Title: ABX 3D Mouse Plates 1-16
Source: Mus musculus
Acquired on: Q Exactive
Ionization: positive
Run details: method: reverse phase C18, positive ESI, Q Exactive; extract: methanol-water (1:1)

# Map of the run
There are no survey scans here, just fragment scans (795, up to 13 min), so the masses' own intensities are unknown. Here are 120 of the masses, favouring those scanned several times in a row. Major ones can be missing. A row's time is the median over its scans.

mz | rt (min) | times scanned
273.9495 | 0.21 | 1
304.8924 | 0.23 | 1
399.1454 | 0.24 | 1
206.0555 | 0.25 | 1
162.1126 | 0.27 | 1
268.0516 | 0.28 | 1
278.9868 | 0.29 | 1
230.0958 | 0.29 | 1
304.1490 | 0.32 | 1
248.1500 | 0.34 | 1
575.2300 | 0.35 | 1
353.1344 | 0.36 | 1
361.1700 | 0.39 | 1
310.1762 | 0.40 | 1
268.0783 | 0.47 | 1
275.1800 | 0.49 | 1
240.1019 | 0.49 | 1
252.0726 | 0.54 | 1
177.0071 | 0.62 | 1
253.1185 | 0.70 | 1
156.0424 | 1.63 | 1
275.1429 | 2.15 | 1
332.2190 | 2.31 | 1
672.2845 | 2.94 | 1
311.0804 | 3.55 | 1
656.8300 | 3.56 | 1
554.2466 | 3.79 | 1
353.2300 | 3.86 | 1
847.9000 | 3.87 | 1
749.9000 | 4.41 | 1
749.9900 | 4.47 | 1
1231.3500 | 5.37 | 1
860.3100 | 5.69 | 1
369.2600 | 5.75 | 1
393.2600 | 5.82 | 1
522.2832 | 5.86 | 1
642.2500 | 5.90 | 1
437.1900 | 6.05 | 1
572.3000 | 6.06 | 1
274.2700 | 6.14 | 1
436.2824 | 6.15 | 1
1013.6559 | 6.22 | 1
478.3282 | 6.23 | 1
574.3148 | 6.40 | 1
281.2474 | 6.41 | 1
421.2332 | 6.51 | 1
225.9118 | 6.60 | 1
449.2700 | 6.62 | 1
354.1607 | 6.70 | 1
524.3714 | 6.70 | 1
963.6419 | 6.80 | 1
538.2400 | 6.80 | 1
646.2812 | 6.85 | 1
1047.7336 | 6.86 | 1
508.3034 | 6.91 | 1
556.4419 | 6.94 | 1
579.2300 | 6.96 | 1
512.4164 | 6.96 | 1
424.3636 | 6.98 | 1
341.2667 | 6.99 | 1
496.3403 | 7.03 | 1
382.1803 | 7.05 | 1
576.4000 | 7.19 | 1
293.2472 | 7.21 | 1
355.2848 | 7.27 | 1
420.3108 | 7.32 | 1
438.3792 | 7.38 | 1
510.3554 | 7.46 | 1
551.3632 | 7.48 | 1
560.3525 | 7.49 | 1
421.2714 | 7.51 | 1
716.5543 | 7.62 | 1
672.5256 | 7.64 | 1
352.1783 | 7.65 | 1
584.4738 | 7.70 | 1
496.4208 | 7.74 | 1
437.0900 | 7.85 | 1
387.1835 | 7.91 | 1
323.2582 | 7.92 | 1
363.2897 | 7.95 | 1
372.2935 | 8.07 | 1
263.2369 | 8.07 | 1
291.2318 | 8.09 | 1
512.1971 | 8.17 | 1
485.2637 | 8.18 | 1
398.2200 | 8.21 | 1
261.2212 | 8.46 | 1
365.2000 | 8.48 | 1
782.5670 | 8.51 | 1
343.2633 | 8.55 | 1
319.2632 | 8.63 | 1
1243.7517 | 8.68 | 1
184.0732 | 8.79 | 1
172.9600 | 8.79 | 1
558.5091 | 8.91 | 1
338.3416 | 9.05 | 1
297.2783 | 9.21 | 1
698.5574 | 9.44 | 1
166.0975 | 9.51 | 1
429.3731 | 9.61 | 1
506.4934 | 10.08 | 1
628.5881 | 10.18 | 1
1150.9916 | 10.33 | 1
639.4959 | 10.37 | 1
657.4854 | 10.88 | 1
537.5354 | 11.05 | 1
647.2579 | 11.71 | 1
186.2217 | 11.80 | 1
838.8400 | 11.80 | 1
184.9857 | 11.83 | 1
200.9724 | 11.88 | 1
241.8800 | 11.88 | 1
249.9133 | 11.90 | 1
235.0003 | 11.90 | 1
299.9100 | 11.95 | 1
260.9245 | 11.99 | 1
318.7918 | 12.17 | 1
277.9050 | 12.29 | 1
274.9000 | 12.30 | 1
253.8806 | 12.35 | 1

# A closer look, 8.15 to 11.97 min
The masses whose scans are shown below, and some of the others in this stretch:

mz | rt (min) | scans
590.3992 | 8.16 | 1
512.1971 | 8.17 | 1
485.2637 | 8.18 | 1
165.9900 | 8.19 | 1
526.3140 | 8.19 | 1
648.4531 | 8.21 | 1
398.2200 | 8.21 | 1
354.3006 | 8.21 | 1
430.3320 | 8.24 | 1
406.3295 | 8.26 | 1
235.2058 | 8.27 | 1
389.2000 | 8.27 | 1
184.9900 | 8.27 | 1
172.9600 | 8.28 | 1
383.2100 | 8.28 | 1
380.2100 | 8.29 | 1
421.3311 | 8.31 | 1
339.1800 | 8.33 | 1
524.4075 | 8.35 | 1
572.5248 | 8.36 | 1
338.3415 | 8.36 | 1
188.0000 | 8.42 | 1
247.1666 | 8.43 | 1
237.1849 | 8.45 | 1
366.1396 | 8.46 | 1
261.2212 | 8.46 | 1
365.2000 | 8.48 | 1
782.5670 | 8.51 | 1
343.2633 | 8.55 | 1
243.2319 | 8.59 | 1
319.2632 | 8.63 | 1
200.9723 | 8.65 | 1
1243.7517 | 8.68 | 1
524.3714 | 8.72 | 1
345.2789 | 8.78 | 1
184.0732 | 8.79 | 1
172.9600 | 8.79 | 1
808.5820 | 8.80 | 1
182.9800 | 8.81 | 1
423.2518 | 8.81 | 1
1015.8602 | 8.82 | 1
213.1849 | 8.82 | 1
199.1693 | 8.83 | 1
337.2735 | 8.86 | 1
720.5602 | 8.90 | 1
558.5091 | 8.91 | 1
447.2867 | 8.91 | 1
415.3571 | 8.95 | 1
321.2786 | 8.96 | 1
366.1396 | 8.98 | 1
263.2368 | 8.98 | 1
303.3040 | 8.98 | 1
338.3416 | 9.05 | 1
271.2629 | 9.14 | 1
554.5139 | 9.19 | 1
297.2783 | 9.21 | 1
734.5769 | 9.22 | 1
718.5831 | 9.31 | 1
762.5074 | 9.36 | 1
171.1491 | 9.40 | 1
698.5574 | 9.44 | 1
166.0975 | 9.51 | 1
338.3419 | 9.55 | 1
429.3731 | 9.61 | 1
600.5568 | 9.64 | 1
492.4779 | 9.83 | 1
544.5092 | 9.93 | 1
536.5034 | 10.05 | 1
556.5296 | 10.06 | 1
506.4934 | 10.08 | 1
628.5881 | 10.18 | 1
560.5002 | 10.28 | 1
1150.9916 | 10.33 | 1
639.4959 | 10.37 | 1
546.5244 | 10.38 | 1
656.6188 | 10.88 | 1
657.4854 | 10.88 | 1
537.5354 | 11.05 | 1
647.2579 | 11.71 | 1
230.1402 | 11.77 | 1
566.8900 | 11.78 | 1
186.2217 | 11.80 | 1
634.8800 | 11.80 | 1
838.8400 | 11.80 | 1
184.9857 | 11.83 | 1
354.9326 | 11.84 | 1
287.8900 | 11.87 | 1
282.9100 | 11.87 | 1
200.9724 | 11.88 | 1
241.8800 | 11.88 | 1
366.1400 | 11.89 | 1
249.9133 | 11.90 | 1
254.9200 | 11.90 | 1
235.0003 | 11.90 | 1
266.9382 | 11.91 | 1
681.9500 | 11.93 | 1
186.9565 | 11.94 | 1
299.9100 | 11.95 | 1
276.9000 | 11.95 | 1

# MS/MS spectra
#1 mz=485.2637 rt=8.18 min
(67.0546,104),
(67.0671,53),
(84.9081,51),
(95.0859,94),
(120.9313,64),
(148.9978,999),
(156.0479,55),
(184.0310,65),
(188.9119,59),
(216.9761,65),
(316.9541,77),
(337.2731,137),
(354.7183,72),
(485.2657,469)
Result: Tentatively CCCCCC=CCC=CCCCCCCCC(=O)OCC(O)COP(=O)(O)OCC or a related isomer (C23H43O7P, [M+Na]+). Confidence 0.52. Class: Glycerophospholipids.
Possible structures for C23H43O7P [M+Na]+ (probability):
- CCCCCC=CCC=CCCCCCCCC(=O)OCC(O)COP(=O)(O)OCC 19%
- CCCCCC=CCC=CCCCCCCCC(=O)OCC(O)COP(=O)(OC)OC (in silico) 9%
- not listed 72%
Peak formulas, by exact mass:
- 485.2657 C23H43NaO7P+ precursor
- 148.9978 C2H7NaO4P+
- 95.0859 C7H11+
- 67.0546 C5H7+

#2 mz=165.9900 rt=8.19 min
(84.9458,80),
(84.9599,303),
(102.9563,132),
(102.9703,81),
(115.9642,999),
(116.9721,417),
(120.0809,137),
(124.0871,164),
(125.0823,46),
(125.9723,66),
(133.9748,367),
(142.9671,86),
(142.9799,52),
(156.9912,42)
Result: Likely inorganic or metal-containing ion. Confidence 0.80.

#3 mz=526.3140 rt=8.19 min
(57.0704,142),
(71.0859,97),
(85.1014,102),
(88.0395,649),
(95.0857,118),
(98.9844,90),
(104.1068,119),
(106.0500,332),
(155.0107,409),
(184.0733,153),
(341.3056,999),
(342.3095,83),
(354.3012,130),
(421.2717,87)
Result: A weak lead: LPS 18:0, C24H48NO9P, [M+H]+. Confidence 0.92.
Peak formulas, by exact mass:
- 421.2717 C21H42O6P+
- 354.3012 C21H40NO3+
- 341.3056 C21H41O3+
- 184.0733 C5H15NO4P+
- 155.0107 C3H8O5P+
- 106.0500 C3H8NO3+
- 104.1068 C5H14NO+
- 98.9844 H4O4P+
- 95.0857 C7H11+
- 88.0395 C3H6NO2+
- 85.1014 C6H13+
- 71.0859 C5H11+
- 57.0704 C4H9+

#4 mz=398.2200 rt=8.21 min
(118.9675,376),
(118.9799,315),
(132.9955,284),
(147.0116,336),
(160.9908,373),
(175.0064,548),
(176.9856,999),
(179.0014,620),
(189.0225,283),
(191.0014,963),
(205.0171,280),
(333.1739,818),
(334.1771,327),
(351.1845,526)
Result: Ranked ion formulas (unconfirmed): C17H36NO7S+, score 0.14. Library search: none.

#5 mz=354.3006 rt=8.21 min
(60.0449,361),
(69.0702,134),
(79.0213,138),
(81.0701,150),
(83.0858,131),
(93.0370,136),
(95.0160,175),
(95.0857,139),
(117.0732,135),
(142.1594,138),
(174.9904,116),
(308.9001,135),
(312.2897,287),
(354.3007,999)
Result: The ion is C21H40NO3+. This scan alone may not settle the call. Confidence 0.92.
Possible structures (probability):
- methyl 10-acetamido-9-hydroxyoctadecanoate, CCCCCCCCC(NC(C)=O)C(O)CCCCCCCC(=O)OC as [M+H-H2O]+ 14%
- CCCCCCCCC1N=C(C)OC1CCCCCCCC(=O)OC as [M+H]+ 6%
- methyl 8-[(2S,3R)-1-acetyl-3-octylaziridin-2-yl]octanoate, CCCCCCCCC1C(CCCCCCCC(=O)OC)N1C(C)=O as [M+H]+ 6%
- CCCCCCCCC1OC(C)=NC1CCCCCCCC(=O)OC as [M+H]+ 5%
- not listed 69%
Peak formulas, by exact mass:
- 354.3007 C21H40NO3+ precursor
- 312.2897 C19H38NO2+ (C2H2O lost)
- 142.1594 C9H20N+
- 95.0857 C7H11+
- 83.0858 C6H11+
- 81.0701 C6H9+
- 69.0702 C5H9+
- 60.0449 C2H6NO+

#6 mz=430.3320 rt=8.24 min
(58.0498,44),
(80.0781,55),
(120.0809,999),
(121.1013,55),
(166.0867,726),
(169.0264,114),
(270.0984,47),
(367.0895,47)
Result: C27H44NO3+; most likely C27H43NO3 as [M+H]+. No structure assigned. Confidence 0.98. Class: Carboxylic acids and derivatives.
Peak formulas, by exact mass:
- 166.0867 C9H12NO2+
- 121.1013 C9H13+
- 120.0809 C8H10N+

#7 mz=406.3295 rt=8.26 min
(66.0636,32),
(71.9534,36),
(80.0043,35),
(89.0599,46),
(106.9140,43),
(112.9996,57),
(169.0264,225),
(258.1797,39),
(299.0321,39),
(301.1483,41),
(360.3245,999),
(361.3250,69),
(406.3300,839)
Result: The ion is C23H45NNaO3+. This scan alone may not settle the call. Confidence 0.90.
Possible structures for C23H45NO3 [M+Na]+ (probability):
- Serinolamide A, CCCCCCCCCCCCCC=CCCC(=O)N(C)C(CO)COC 21%
- not listed 79%
Peak formulas, by exact mass:
- 406.3300 C23H45NNaO3+ precursor
- 360.3245 C22H43NNaO+ (CH2O2 lost)

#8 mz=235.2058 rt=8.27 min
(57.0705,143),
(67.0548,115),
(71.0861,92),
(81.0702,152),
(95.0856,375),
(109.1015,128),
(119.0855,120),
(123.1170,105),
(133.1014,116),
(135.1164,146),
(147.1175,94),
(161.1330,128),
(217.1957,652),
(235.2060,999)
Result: The ion is C16H27O+. Confidence 0.99.
Peak formulas, by exact mass:
- 235.2060 C16H27O+ precursor
- 217.1957 C16H25+ (H2O lost)
- 161.1330 C12H17+ (C4H10O lost)
- 147.1175 C11H15+ (C5H12O lost)
- 135.1164 C10H15+
- 133.1014 C10H13+
- 123.1170 C9H15+
- 119.0855 C9H11+
- 109.1015 C8H13+
- 95.0856 C7H11+
- 81.0702 C6H9+
- 71.0861 C5H11+
- 67.0548 C5H7+
- 57.0705 C4H9+

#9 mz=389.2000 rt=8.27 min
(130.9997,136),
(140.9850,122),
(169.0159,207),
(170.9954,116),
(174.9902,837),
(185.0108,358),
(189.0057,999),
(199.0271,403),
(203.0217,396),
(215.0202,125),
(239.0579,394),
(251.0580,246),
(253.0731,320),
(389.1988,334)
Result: Likely metal adduct ion. Confidence 0.86.

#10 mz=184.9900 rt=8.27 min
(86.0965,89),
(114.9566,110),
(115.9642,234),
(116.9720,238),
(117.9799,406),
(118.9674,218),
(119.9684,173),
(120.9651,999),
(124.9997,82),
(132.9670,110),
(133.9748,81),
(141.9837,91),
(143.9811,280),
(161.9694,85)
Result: Likely inorganic or metal-containing ion. Confidence 0.80.

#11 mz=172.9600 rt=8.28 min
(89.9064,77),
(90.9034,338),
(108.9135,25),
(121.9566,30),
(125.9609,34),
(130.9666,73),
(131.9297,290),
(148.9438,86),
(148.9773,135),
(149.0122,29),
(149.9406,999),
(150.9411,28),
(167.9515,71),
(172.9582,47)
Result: Likely inorganic or metal-containing ion. Confidence 0.80.

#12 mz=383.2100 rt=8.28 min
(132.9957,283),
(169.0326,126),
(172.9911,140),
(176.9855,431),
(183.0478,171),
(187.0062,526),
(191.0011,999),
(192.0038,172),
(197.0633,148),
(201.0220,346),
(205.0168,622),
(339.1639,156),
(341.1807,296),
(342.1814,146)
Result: Ranked ion formulas (unconfirmed): C17H35O7S+, score 0.55. Top candidate: [M+H]+ of C17H34O7S. Under C17H35O7S+: peaks explained: 205.0168 C7H9O5S+, 201.0220 C8H9O4S+, 197.0633 C10H13O2S+, 191.0011 C6H7O5S+, 187.0062 C7H7O4S+, 183.0478 C9H11O2S+, 176.9855 C5H5O5S+, 172.9911 C6H5O4S+, 169.0326 C8H9O2S+, 132.9957 C4H5O3S+. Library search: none.

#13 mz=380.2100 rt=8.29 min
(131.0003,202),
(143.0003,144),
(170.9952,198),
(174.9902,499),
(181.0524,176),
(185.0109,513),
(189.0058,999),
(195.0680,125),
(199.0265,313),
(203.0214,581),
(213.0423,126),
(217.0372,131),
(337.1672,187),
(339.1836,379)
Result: Likely metal adduct ion. Confidence 0.87.

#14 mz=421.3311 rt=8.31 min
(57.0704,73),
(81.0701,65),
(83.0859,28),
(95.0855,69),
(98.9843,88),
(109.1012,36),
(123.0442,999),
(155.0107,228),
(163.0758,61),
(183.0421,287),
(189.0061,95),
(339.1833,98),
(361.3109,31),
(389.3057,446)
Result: C26H45O4+; most likely C26H44O4 as [M+H]+. No structure assigned. Confidence 0.93.
Peak formulas, by exact mass:
- 389.3057 C25H41O3+ (CH4O lost)
- 163.0758 C10H11O2+
- 123.0442 C7H7O2+
- 95.0855 C7H11+
- 81.0701 C6H9+
- 57.0704 C4H9+

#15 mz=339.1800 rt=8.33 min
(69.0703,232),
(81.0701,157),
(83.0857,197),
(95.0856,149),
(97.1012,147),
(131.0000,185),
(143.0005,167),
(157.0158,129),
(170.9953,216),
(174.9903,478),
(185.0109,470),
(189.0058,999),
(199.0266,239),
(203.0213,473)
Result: Low-mass fragments fit 97.1012 C7H13+, 95.0856 C7H11+, 83.0857 C6H11+, 81.0701 C6H9+, 69.0703 C5H9+. No confident formula. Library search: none.

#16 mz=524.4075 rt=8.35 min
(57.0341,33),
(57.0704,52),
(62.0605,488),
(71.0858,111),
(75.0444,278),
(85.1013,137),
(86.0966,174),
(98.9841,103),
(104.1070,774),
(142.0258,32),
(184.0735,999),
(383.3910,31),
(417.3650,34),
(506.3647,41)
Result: C27H59NO6P+; most likely C27H58NO6P as [M+H]+. No structure assigned. Confidence 0.97. Class: Glycerophospholipids.
Peak formulas, by exact mass:
- 184.0735 C5H15NO4P+
- 104.1070 C5H14NO+
- 98.9841 H4O4P+
- 86.0966 C5H12N+
- 85.1013 C6H13+
- 75.0444 C3H7O2+
- 71.0858 C5H11+
- 62.0605 C2H8NO+
- 57.0704 C4H9+

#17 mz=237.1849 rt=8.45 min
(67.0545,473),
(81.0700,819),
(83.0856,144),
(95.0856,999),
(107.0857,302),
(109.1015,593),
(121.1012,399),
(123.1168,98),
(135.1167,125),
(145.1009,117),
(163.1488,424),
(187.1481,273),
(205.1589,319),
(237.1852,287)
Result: The ion is C15H25O2+. Confidence 1.00.
Peak formulas, by exact mass:
- 237.1852 C15H25O2+ precursor
- 205.1589 C14H21O+ (CH4O lost)
- 187.1481 C14H19+
- 163.1488 C12H19+ (C3H6O2 lost)
- 135.1167 C10H15+
- 123.1168 C9H15+
- 121.1012 C9H13+
- 109.1015 C8H13+
- 107.0857 C8H11+
- 95.0856 C7H11+
- 83.0856 C6H11+
- 81.0700 C6H9+
- 67.0545 C5H7+

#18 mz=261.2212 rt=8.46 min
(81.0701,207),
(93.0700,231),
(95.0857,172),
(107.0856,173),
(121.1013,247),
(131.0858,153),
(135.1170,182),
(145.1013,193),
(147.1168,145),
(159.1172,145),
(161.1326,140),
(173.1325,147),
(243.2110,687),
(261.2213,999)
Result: A weak lead: FA 18:3, C18H30O2, [M+H-H2O]+. Confidence 0.54.
Peak formulas, by exact mass:
- 261.2213 C18H29O+ precursor
- 243.2110 C18H27+ (H2O lost)
- 173.1325 C13H17+ (C5H12O lost)
- 161.1326 C12H17+
- 159.1172 C12H15+
- 147.1168 C11H15+
- 145.1013 C11H13+
- 135.1170 C10H15+
- 131.0858 C10H11+
- 121.1013 C9H13+
- 107.0856 C8H11+
- 95.0857 C7H11+
- 93.0700 C7H9+
- 81.0701 C6H9+

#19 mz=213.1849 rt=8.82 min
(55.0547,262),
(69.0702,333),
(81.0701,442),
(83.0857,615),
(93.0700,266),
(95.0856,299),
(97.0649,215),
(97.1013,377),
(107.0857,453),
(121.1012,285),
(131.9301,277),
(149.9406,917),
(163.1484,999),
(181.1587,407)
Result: The ion is C13H25O2+. Confidence 0.94.
Peak formulas, by exact mass:
- 181.1587 C12H21O+ (CH4O lost)
- 163.1484 C12H19+
- 107.0857 C8H11+
- 97.1013 C7H13+
- 97.0649 C6H9O+
- 95.0856 C7H11+
- 93.0700 C7H9+
- 83.0857 C6H11+
- 81.0701 C6H9+
- 69.0702 C5H9+
- 55.0547 C4H7+

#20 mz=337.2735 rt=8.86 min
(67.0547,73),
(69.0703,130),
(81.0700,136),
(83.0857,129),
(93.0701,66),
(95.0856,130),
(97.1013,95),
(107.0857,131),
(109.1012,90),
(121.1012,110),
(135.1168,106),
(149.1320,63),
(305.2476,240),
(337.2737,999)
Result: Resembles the [M+H-H2O]+ spectrum of FA 18:1;O methyl ester (m/z 295.2632); the precursor differs by +C2H2O. Ion formula C21H37O3+. Most simply an acetyl group added, position undetermined. The formula is firmer than the structure.
Peak formulas, by exact mass:
- 337.2737 C21H37O3+ precursor
- 305.2476 C20H33O2+ (CH4O lost)
- 149.1320 C11H17+
- 135.1168 C10H15+
- 121.1012 C9H13+
- 109.1012 C8H13+
- 107.0857 C8H11+
- 97.1013 C7H13+
- 95.0856 C7H11+
- 93.0701 C7H9+
- 83.0857 C6H11+
- 81.0700 C6H9+
- 69.0703 C5H9+
- 67.0547 C5H7+

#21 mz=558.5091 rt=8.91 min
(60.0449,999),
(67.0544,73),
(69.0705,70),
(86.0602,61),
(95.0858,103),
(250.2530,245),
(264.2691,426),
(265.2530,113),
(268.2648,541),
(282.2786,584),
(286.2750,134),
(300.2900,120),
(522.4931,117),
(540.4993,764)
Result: C33H68NO5+; most likely C33H67NO5 as [M+H]+. No structure assigned. Confidence 0.97. Class: Sphingolipids.
Peak formulas, by exact mass:
- 540.4993 C33H66NO4+ (H2O lost)
- 300.2900 C18H38NO2+
- 286.2750 C17H36NO2+
- 282.2786 C18H36NO+
- 268.2648 C17H34NO+
- 265.2530 C18H33O+
- 264.2691 C18H34N+
- 250.2530 C17H32N+
- 95.0858 C7H11+
- 86.0602 C4H8NO+
- 69.0705 C5H9+
- 67.0544 C5H7+
- 60.0449 C2H6NO+

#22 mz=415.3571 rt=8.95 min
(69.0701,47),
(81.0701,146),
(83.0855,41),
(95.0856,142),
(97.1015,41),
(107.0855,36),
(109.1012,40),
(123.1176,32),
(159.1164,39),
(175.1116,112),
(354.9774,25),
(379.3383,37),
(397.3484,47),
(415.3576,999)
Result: The ion is C28H47O2+. Confidence 1.00. Class: Steroids and steroid derivatives.
Peak formulas, by exact mass:
- 415.3576 C28H47O2+ precursor
- 397.3484 C28H45O+ (H2O lost)
- 175.1116 C12H15O+
- 159.1164 C12H15+
- 123.1176 C9H15+
- 109.1012 C8H13+
- 107.0855 C8H11+
- 97.1015 C7H13+
- 95.0856 C7H11+
- 83.0855 C6H11+
- 81.0701 C6H9+
- 69.0701 C5H9+

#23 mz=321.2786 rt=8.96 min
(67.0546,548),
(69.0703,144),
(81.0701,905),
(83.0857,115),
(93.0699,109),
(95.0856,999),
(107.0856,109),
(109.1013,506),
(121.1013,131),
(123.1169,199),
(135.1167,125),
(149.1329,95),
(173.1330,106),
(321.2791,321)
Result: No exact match. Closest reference: FA 20:2;O ([M+H-H2O]+ 307.2632), shifted by +14.0157 (+CH2). Ion formula C21H37O2+. Likely change: one more CH2 (methylated form or homolog).
Peak formulas, by exact mass:
- 321.2791 C21H37O2+ precursor
- 173.1330 C13H17+
- 149.1329 C11H17+
- 135.1167 C10H15+
- 123.1169 C9H15+
- 121.1013 C9H13+
- 109.1013 C8H13+
- 107.0856 C8H11+
- 95.0856 C7H11+
- 93.0699 C7H9+
- 83.0857 C6H11+
- 81.0701 C6H9+
- 69.0703 C5H9+
- 67.0546 C5H7+

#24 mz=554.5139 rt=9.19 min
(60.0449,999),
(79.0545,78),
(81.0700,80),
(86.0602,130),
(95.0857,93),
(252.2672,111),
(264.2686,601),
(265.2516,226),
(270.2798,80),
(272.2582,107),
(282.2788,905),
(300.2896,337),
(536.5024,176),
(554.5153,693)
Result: The ion is C34H68NO4+. Confidence 1.00.
Peak formulas, by exact mass:
- 554.5153 C34H68NO4+ precursor
- 536.5024 C34H66NO3+ (H2O lost)
- 300.2896 C18H38NO2+
- 282.2788 C18H36NO+
- 272.2582 C16H34NO2+
- 270.2798 C17H36NO+
- 264.2686 C18H34N+
- 95.0857 C7H11+
- 86.0602 C4H8NO+
- 81.0700 C6H9+
- 79.0545 C6H7+
- 60.0449 C2H6NO+

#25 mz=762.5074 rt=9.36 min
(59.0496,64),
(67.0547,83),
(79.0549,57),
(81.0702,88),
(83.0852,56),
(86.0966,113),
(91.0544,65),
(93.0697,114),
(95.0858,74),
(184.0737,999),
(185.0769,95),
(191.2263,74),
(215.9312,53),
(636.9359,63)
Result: Tentative composition C41H74NNaO8P+. Confidence 0.78.
Peak formulas, by exact mass:
- 215.9312 C3NNaO7P+
- 95.0858 C7H11+
- 93.0697 C7H9+
- 91.0544 C7H7+
- 86.0966 C5H12N+
- 83.0852 C6H11+
- 81.0702 C6H9+
- 79.0549 C6H7+
- 67.0547 C5H7+
- 59.0496 C3H7O+

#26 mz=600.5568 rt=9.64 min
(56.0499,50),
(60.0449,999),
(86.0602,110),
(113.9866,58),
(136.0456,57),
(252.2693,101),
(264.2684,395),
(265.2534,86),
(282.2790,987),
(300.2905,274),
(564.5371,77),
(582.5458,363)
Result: C36H74NO5+; most likely C36H73NO5 as [M+H]+. No structure assigned. Confidence 0.99. Class: Sphingolipids.
Peak formulas, by exact mass:
- 582.5458 C36H72NO4+ (H2O lost)
- 564.5371 C36H70NO3+ (2 H2O lost)
- 300.2905 C18H38NO2+
- 282.2790 C18H36NO+
- 265.2534 C18H33O+
- 264.2684 C18H34N+
- 252.2693 C17H34N+
- 86.0602 C4H8NO+
- 60.0449 C2H6NO+
- 56.0499 C3H6N+

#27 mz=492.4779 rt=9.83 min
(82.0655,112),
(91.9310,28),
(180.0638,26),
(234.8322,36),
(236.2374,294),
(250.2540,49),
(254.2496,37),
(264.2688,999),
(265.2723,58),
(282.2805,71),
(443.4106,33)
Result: Lipid: Cer 18:1;O2/14:0 (C32H63NO3, [M+H-H2O]+).
Peak formulas, by exact mass:
- 282.2805 C18H36NO+
- 264.2688 C18H34N+
- 250.2540 C17H32N+
- 236.2374 C16H30N+
- 82.0655 C5H8N+

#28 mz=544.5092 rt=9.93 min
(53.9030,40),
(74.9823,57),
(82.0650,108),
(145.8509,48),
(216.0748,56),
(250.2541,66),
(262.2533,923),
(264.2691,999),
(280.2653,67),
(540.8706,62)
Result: Cer 36:3;O2, C36H67NO3, [M+H-H2O]+; ceramide by its class-specific fragments.
Peak formulas, by exact mass:
- 264.2691 C18H34N+
- 262.2533 C18H32N+
- 250.2541 C17H32N+
- 82.0650 C5H8N+

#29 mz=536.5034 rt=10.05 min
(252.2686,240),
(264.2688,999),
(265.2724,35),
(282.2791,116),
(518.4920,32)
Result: The fragments point to ceramide: Cer 18:1;O2/16:1, C34H65NO3, [M+H]+.
Peak formulas, by exact mass:
- 282.2791 C18H36NO+
- 264.2688 C18H34N+
- 252.2686 C17H34N+

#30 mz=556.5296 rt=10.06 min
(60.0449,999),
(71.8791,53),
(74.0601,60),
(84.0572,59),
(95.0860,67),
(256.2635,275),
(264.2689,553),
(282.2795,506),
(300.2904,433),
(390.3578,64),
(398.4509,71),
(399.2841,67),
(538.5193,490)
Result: C34H70NO4+; most likely C34H69NO4 as [M+H]+. No structure assigned. Confidence 0.98. Class: Sphingolipids.
Peak formulas, by exact mass:
- 538.5193 C34H68NO3+ (H2O lost)
- 390.3578 C22H48NO4+
- 300.2904 C18H38NO2+
- 282.2795 C18H36NO+
- 264.2689 C18H34N+
- 256.2635 C16H34NO+
- 95.0860 C7H11+
- 74.0601 C3H8NO+
- 60.0449 C2H6NO+

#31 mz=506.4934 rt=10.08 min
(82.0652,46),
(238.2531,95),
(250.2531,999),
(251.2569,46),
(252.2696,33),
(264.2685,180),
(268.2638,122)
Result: C33H64NO2+; most likely C33H65NO3 as [M+H-H2O]+. No structure assigned. Confidence 1.00. Class: Sphingolipids.
Peak formulas, by exact mass:
- 268.2638 C17H34NO+
- 264.2685 C18H34N+
- 250.2531 C17H32N+
- 238.2531 C16H32N+
- 82.0652 C5H8N+

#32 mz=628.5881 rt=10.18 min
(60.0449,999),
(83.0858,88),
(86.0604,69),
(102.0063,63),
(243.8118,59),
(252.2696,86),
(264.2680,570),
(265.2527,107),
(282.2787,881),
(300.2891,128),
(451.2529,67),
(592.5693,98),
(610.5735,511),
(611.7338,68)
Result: C38H78NO5+; most likely C38H77NO5 as [M+H]+. No structure assigned. Confidence 0.94. Class: Sphingolipids.
Peak formulas, by exact mass:
- 592.5693 C38H74NO3+ (2 H2O lost)
- 300.2891 C18H38NO2+
- 282.2787 C18H36NO+
- 265.2527 C18H33O+
- 264.2680 C18H34N+
- 252.2696 C17H34N+
- 86.0604 C4H8NO+
- 83.0858 C6H11+
- 60.0449 C2H6NO+

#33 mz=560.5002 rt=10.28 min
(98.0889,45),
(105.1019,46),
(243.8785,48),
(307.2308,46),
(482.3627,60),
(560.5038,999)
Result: The ion is C34H67NNaO3+. Another ion of the same compound would help confirm this.

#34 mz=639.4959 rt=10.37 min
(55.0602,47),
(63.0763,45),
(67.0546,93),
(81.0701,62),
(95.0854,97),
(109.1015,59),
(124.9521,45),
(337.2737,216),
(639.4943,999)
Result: Tentative composition C39H68NaO5+.
Peak formulas, by exact mass:
- 639.4943 C39H68NaO5+ precursor
- 337.2737 C21H37O3+
- 109.1015 C8H13+
- 95.0854 C7H11+
- 81.0701 C6H9+
- 67.0546 C5H7+

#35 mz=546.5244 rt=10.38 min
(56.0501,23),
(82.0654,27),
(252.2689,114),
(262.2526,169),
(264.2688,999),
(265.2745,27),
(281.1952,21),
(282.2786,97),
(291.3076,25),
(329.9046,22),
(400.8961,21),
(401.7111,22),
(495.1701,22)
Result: [M+H-H2O]+ of Cer 18:1;O2/18:1, C36H69NO3 (rule-based lipid annotation). Double-bond positions are not determined.
Peak formulas, by exact mass:
- 282.2786 C18H36NO+
- 264.2688 C18H34N+
- 262.2526 C18H32N+
- 252.2689 C17H34N+

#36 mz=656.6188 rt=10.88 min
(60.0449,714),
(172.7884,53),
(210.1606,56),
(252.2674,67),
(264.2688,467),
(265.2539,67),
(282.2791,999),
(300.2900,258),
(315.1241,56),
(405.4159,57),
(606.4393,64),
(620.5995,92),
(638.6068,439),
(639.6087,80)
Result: C40H82NO5+; most likely C40H81NO5 as [M+H]+. No structure assigned. Confidence 0.97. Class: Sphingolipids.
Peak formulas, by exact mass:
- 638.6068 C40H80NO4+ (H2O lost)
- 620.5995 C40H78NO3+ (2 H2O lost)
- 300.2900 C18H38NO2+
- 282.2791 C18H36NO+
- 265.2539 C18H33O+
- 264.2688 C18H34N+
- 60.0449 C2H6NO+

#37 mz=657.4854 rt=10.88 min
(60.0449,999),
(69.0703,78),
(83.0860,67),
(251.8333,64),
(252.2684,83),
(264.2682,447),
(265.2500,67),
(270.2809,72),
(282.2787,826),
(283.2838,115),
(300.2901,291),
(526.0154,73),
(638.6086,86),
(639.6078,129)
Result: The ion is C39H70KO5+. Another ion of the same compound would help confirm this. Some main peaks are unassigned, so the spectrum may be mixed.

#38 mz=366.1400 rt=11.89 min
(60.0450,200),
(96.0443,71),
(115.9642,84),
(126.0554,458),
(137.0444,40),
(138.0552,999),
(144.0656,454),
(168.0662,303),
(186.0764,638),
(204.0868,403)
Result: Gal.beta.1-4GlcNAc, CC(=O)NC1C(O)OC(CO)C(OC2OC(CO)C(O)C(O)C2O)C1O or a close isomer (C14H25NO11, [M+H-H2O]+). Confidence 0.94. Class: Organooxygen compounds.
Possible structures for C14H25NO11 [M+H-H2O]+ (probability):
- Gal.beta.1-4GlcNAc, CC(=O)NC1C(O)OC(CO)C(OC2OC(CO)C(O)C(O)C2O)C1O 40%
- Glycan Lacto-N-biose, CC(=O)NC1C(O)OC(CO)C(O)C1OC1OC(CO)C(O)C(O)C1O 6%
- not listed 54%
Peak formulas, by exact mass:
- 204.0868 C8H14NO5+
- 186.0764 C8H12NO4+
- 168.0662 C8H10NO3+
- 144.0656 C6H10NO3+
- 138.0552 C7H8NO2+
- 137.0444 C4H9O5+
- 126.0554 C6H8NO2+
- 96.0443 C5H6NO+
- 60.0450 C2H6NO+

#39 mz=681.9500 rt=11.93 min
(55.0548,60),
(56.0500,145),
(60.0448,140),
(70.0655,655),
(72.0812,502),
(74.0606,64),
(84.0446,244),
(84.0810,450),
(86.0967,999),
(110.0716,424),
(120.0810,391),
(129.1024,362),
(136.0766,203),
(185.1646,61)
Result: Low-mass fragments fit 129.1024 C6H13N2O+, 120.0810 C8H10N+, 110.0716 C5H8N3+, 86.0967 C5H12N+, 84.0810 C5H10N+, 84.0446 C4H6NO+, 74.0606 C3H8NO+, 72.0812 C4H10N+, 70.0655 C4H8N+, 60.0448 C2H6NO+, 56.0500 C3H6N+, 55.0548 C4H7+. Possible markers: 120.0810 (phenylalanine immonium), 110.0716 (histidine immonium), 86.0967 (leucine or isoleucine immonium). No confident formula. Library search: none.

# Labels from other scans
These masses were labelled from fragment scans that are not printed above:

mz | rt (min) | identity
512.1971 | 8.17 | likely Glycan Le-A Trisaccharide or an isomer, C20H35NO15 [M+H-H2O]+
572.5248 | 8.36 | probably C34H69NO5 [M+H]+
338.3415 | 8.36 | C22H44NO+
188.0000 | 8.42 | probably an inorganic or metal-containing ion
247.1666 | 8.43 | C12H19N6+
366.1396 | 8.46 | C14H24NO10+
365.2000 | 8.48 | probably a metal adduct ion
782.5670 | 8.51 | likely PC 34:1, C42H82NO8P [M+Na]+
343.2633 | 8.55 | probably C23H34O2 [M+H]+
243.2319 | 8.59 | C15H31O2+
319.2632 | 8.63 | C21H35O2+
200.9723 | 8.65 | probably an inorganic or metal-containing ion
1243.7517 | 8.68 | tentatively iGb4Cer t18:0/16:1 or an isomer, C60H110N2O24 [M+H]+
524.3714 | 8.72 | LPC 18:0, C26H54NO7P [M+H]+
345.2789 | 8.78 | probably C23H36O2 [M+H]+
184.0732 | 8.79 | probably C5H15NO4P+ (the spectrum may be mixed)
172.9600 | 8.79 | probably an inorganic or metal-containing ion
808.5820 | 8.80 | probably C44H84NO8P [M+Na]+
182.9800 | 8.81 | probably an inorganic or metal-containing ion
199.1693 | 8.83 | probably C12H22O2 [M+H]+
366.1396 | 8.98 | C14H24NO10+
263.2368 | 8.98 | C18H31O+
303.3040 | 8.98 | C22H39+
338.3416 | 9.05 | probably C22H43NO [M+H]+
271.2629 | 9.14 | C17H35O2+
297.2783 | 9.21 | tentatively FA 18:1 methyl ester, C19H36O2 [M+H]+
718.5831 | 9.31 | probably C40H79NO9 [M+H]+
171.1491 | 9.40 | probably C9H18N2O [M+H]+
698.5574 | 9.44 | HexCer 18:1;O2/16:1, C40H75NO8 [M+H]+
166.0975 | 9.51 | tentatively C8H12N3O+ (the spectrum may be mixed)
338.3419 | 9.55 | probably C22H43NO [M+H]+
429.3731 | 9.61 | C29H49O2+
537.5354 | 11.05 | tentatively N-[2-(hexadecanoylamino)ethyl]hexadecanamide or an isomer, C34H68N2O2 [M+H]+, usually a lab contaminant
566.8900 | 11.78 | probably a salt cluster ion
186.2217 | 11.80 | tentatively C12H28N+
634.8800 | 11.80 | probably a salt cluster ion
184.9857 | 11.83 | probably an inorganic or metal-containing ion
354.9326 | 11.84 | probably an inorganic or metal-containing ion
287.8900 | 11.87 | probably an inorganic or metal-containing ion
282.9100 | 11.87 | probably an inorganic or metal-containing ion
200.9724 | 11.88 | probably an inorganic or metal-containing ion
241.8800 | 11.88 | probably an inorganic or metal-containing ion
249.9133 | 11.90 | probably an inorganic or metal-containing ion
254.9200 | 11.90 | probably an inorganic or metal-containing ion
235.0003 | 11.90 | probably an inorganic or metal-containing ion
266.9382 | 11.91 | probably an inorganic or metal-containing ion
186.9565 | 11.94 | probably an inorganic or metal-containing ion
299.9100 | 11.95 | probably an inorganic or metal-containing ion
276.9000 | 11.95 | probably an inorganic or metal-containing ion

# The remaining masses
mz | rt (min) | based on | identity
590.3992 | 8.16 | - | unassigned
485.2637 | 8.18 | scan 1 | tentatively CCCCCC=CCC=CCCCCCCCC(=O)OCC(O)COP(=O)(O)OCC or an isomer, C23H43O7P [M+Na]+
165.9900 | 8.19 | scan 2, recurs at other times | probably an inorganic or metal-containing ion (perhaps background, or a peak's tail)
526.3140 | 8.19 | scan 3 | tentatively LPS 18:0, C24H48NO9P [M+H]+
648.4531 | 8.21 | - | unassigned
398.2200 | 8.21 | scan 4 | unassigned
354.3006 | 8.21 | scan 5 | probably C21H40NO3+
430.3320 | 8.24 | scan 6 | probably C27H43NO3 [M+H]+
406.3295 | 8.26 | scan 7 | probably C23H45NNaO3+
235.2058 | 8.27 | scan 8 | C16H27O+
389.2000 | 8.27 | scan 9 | probably a metal adduct ion
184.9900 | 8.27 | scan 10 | probably an inorganic or metal-containing ion
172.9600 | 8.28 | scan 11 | probably an inorganic or metal-containing ion
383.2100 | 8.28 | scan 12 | unassigned
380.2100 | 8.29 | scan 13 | probably a metal adduct ion
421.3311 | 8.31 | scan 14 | probably C26H44O4 [M+H]+
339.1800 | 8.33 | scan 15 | unassigned
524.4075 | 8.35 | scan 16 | probably C27H58NO6P [M+H]+
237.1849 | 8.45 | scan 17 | C15H25O2+
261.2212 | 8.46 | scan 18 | tentatively FA 18:3, C18H30O2 [M+H-H2O]+
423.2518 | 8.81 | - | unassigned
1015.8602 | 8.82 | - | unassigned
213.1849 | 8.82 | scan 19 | C13H25O2+
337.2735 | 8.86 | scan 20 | C21H37O3+
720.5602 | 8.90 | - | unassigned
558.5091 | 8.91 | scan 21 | probably C33H67NO5 [M+H]+
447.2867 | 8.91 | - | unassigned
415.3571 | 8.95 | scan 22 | C28H47O2+
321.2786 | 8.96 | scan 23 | C21H37O2+
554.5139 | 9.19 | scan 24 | C34H68NO4+
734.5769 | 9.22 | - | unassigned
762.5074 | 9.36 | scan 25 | tentatively C41H74NNaO8P+
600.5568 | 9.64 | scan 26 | probably C36H73NO5 [M+H]+
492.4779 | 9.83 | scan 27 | Cer 18:1;O2/14:0, C32H63NO3 [M+H-H2O]+
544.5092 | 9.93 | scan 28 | Cer 36:3;O2, C36H67NO3 [M+H-H2O]+
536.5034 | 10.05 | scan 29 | Cer 18:1;O2/16:1, C34H65NO3 [M+H]+
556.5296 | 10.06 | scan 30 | probably C34H69NO4 [M+H]+
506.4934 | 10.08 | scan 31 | probably C33H65NO3 [M+H-H2O]+
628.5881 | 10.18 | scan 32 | probably C38H77NO5 [M+H]+
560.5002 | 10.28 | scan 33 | probably C34H67NNaO3+
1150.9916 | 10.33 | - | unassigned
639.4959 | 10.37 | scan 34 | tentatively C39H68NaO5+
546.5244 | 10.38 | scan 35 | Cer 18:1;O2/18:1, C36H69NO3 [M+H-H2O]+
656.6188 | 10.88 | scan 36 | probably C40H81NO5 [M+H]+
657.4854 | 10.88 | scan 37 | probably C39H70KO5+ (the spectrum may be mixed)
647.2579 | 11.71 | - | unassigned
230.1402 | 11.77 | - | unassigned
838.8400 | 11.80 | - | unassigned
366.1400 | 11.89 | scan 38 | Gal.beta.1-4GlcNAc or an isomer, C14H25NO11 [M+H-H2O]+
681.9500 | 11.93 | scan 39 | unassigned